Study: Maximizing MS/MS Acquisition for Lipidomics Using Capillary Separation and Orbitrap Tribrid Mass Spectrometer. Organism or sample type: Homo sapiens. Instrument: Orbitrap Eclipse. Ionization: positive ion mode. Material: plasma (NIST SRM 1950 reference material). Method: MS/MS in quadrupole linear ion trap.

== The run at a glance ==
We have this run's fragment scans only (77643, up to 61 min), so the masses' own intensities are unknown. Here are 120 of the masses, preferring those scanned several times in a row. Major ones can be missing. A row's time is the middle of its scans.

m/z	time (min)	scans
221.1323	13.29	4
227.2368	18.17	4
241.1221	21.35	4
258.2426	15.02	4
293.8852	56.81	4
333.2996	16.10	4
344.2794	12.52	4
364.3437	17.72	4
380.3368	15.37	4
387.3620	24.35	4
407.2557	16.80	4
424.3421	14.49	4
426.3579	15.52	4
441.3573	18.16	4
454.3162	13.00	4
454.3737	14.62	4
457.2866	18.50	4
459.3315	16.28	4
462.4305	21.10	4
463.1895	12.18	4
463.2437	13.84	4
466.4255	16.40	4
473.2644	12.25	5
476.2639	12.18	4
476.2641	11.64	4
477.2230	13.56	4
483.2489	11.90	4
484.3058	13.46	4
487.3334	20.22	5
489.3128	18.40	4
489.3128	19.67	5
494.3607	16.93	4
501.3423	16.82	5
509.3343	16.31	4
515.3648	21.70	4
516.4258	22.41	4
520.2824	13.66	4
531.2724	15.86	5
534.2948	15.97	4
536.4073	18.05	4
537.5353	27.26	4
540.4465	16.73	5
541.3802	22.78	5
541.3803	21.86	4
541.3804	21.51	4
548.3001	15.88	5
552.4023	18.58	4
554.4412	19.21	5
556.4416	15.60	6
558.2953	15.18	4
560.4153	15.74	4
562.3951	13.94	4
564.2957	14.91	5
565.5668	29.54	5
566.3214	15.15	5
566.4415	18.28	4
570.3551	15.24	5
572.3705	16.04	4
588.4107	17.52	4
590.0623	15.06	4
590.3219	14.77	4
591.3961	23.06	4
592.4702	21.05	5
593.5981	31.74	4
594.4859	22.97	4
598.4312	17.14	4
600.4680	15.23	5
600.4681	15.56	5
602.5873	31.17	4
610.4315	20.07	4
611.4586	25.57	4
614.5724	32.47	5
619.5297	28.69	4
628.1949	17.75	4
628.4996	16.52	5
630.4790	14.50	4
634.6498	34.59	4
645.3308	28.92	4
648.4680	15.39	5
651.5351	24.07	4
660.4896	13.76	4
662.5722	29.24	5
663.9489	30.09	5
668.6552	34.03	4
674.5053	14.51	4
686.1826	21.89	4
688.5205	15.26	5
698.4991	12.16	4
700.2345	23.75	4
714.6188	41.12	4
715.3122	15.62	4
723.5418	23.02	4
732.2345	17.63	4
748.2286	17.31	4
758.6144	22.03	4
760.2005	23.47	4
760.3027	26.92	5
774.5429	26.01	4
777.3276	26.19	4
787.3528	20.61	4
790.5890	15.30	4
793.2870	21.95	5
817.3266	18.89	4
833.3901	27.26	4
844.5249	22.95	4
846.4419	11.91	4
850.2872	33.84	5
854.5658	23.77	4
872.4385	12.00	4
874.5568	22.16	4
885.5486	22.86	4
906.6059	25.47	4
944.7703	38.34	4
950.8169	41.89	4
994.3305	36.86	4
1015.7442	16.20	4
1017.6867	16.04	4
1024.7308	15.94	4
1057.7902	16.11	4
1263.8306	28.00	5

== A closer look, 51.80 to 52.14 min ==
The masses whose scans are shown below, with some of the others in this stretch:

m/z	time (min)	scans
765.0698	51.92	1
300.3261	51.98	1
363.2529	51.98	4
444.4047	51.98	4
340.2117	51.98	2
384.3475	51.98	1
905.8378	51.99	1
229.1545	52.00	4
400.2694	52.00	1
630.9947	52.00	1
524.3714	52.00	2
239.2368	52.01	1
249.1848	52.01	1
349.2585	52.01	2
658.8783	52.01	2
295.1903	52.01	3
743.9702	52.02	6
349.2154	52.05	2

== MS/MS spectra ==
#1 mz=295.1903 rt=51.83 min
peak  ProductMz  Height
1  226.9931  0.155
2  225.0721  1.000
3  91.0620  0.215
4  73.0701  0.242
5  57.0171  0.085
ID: Likely siloxane background ion. A better scan would help confirm this. Estimated probability 0.93.

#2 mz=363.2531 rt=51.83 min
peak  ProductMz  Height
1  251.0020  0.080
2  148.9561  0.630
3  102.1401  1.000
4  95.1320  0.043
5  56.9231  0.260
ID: Composition C22H35O4+; not identified further. A better scan would help confirm this. Much of the strong signal is not assigned to this ion.

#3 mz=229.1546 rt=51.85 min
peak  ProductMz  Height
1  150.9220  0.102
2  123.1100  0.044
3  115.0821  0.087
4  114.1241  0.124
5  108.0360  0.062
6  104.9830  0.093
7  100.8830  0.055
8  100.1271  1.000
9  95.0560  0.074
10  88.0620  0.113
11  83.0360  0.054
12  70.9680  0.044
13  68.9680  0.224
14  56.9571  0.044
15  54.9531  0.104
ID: Best ion formula, uncertain: C11H21N2O3+. A better scan would help confirm this. Much of the strong signal is not assigned to this ion.

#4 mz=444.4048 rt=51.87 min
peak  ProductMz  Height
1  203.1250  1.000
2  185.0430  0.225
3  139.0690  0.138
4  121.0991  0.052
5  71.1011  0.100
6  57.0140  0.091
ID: Composition C26H54NO4+; not identified further. A better scan would help confirm this. Much of the strong signal is not assigned to this ion.

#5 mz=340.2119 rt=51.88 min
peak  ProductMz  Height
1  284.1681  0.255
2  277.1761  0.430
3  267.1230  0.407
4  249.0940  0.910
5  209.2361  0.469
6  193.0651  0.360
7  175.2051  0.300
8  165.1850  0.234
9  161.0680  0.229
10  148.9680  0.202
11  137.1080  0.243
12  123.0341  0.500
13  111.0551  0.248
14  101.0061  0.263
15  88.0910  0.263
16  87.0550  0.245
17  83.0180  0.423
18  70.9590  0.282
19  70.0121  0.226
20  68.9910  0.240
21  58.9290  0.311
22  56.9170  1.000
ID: Best ion formula, uncertain: C18H30NO5+.

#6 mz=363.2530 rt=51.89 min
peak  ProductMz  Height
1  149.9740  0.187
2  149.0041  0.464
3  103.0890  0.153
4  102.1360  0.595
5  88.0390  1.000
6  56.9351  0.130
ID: Best ion formula, uncertain: C22H35O4+. Much of the strong signal is not assigned to this ion.

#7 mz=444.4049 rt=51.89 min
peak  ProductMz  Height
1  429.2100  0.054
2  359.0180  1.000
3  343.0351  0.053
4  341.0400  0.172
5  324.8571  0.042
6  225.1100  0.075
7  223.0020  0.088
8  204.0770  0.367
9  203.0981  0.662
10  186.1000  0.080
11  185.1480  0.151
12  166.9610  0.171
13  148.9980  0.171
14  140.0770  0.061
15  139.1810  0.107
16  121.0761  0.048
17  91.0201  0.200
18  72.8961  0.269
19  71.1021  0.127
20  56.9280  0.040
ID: Best ion formula, uncertain: C26H54NO4+. Much of the strong signal is not assigned to this ion.

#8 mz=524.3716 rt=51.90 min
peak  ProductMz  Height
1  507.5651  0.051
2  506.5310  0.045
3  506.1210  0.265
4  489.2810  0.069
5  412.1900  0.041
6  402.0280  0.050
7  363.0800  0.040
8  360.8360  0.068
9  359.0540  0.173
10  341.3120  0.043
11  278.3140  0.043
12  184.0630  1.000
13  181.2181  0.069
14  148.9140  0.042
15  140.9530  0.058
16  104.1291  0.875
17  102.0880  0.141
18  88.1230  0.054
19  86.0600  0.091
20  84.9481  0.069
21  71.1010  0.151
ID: Best ion formula, uncertain: C26H55NO7P+.

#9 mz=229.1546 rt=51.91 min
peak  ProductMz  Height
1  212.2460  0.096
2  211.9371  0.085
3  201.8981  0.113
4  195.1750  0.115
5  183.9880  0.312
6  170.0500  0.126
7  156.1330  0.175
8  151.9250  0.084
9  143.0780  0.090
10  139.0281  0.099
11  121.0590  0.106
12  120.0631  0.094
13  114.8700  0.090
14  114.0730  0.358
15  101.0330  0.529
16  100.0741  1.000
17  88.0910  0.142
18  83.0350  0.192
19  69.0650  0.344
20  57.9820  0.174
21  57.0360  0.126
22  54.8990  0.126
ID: Best ion formula, uncertain: C11H21N2O3+. A better scan would help confirm this. Much of the strong signal is not assigned to this ion.

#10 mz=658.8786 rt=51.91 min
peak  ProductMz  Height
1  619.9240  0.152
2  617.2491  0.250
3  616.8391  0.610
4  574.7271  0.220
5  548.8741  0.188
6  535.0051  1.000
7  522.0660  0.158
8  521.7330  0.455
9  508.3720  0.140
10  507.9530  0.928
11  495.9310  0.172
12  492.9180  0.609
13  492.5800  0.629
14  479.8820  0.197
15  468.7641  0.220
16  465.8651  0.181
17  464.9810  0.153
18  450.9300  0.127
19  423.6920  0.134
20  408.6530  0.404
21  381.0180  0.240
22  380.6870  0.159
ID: Likely inorganic or metal-containing ion. Estimated probability 0.65.

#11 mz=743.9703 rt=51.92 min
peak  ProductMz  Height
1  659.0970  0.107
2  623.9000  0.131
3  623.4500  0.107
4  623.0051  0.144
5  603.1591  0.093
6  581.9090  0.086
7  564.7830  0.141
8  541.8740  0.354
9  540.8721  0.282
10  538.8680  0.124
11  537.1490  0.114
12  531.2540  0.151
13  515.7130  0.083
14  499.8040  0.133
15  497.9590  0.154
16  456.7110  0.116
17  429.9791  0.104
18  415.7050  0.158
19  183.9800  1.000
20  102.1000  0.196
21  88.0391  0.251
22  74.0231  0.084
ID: Unknown.

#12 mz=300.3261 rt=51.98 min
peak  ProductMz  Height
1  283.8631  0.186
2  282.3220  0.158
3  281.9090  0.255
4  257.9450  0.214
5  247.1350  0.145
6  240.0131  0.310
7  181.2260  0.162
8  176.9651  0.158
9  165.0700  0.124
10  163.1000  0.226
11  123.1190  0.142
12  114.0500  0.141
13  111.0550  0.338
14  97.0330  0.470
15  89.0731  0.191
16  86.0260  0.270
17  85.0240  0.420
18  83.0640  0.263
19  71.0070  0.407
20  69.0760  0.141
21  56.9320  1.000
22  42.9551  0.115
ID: Not annotated.

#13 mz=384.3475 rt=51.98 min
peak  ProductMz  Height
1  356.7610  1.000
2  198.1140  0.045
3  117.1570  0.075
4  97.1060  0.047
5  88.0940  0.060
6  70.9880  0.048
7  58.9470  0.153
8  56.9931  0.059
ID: Best ion formula, uncertain: C23H46NO3+. Much of the strong signal is not assigned to this ion.

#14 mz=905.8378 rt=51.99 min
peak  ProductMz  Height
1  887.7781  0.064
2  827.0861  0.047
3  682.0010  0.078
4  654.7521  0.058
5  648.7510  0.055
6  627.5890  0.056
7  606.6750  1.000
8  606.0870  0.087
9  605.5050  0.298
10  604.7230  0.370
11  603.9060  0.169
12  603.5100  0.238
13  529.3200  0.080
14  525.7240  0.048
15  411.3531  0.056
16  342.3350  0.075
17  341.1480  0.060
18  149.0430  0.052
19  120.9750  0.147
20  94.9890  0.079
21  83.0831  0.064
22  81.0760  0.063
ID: Best ion formula, uncertain: C57H110NO6+. The selected precursor is its M+1 isotope peak.

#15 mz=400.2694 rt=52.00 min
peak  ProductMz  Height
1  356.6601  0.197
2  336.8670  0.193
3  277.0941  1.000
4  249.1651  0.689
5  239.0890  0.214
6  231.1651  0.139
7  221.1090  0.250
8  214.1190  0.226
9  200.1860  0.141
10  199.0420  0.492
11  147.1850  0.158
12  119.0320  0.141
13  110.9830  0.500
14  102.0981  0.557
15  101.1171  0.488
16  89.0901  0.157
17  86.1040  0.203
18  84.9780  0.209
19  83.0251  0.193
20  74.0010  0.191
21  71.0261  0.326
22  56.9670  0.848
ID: Best ion formula, uncertain: C21H38NO6+. Much of the strong signal is not assigned to this ion.

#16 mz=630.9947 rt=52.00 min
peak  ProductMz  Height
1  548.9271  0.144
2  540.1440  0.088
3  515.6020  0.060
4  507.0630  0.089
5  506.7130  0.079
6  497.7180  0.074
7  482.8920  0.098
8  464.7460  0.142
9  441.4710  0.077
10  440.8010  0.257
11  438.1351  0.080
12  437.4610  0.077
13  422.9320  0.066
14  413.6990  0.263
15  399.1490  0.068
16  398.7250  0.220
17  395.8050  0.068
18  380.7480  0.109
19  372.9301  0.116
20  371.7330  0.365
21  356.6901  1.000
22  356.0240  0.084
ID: Likely inorganic or metal-containing ion. Estimated probability 0.65.

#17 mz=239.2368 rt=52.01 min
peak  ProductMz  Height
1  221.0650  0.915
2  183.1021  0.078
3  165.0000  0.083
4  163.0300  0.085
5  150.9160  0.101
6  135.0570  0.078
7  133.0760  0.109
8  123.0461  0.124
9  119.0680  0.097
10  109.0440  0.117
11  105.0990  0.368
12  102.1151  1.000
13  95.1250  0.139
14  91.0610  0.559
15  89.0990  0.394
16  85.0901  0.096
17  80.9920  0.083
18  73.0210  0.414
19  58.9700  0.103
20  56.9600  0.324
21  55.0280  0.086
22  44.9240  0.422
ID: Not annotated.

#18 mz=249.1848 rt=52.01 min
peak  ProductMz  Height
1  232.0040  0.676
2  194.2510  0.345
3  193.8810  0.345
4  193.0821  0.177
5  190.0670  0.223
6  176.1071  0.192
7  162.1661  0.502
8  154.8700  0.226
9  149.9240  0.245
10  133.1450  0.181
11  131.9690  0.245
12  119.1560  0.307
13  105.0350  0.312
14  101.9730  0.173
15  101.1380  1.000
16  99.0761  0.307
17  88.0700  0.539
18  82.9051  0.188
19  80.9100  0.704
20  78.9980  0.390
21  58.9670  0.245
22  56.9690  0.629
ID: Unassigned.

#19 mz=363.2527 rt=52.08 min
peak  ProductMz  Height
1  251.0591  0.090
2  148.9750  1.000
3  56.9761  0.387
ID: Best ion formula, uncertain: C22H35O4+. A better scan would help confirm this. Much of the strong signal is not assigned to this ion.

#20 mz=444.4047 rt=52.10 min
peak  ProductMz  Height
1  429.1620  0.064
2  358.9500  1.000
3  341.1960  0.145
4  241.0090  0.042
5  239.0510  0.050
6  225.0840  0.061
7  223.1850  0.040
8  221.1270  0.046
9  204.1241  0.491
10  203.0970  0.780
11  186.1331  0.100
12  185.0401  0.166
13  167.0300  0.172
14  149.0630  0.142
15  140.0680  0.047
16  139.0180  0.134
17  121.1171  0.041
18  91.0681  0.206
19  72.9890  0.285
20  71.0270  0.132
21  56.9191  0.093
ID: Best ion formula, uncertain: C26H54NO4+. Much of the strong signal is not assigned to this ion.

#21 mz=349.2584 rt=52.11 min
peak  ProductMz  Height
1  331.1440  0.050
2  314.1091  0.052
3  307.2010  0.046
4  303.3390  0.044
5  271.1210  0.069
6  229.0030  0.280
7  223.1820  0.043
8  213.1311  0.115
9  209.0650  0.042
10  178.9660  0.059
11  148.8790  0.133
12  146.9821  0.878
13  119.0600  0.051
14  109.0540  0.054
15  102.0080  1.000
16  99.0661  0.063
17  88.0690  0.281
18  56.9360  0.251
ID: Best ion formula, uncertain: C18H37O6+. Another ion of the same compound would help confirm this. Much of the strong signal is not assigned to this ion.

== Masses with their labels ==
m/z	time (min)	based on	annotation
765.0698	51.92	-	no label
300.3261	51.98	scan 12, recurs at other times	no label (perhaps background, or a peak's tail)
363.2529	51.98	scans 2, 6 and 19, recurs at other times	probably C22H35O4+ (the spectrum may be mixed) (perhaps background, or a peak's tail)
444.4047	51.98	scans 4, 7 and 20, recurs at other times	probably C26H54NO4+ (the spectrum may be mixed) (perhaps background, or a peak's tail)
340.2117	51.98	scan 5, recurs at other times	tentatively C18H30NO5+ (perhaps background, or a peak's tail)
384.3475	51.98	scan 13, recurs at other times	tentatively C23H46NO3+ (the spectrum may be mixed) (perhaps background, or a peak's tail)
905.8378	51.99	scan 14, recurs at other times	perhaps an isotope peak of C57H110NO6+ (perhaps background, or a peak's tail)
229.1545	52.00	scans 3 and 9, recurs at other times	tentatively C11H21N2O3+ (the spectrum may be mixed) (perhaps background, or a peak's tail)
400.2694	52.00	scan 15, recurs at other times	tentatively C21H38NO6+ (the spectrum may be mixed) (perhaps background, or a peak's tail)
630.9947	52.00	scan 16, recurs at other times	probably an inorganic or metal-containing ion (perhaps background, or a peak's tail)
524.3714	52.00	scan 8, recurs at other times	tentatively C26H55NO7P+ (perhaps background, or a peak's tail)
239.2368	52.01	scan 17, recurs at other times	no label (perhaps background, or a peak's tail)
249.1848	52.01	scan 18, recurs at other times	no label (perhaps background, or a peak's tail)
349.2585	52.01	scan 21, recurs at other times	tentatively C18H37O6+ (the spectrum may be mixed) (perhaps background, or a peak's tail)
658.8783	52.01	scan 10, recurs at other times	probably an inorganic or metal-containing ion (perhaps background, or a peak's tail)
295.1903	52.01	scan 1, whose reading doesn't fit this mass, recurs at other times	no label (perhaps background, or a peak's tail)
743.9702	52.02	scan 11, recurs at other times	no label (perhaps background, or a peak's tail)
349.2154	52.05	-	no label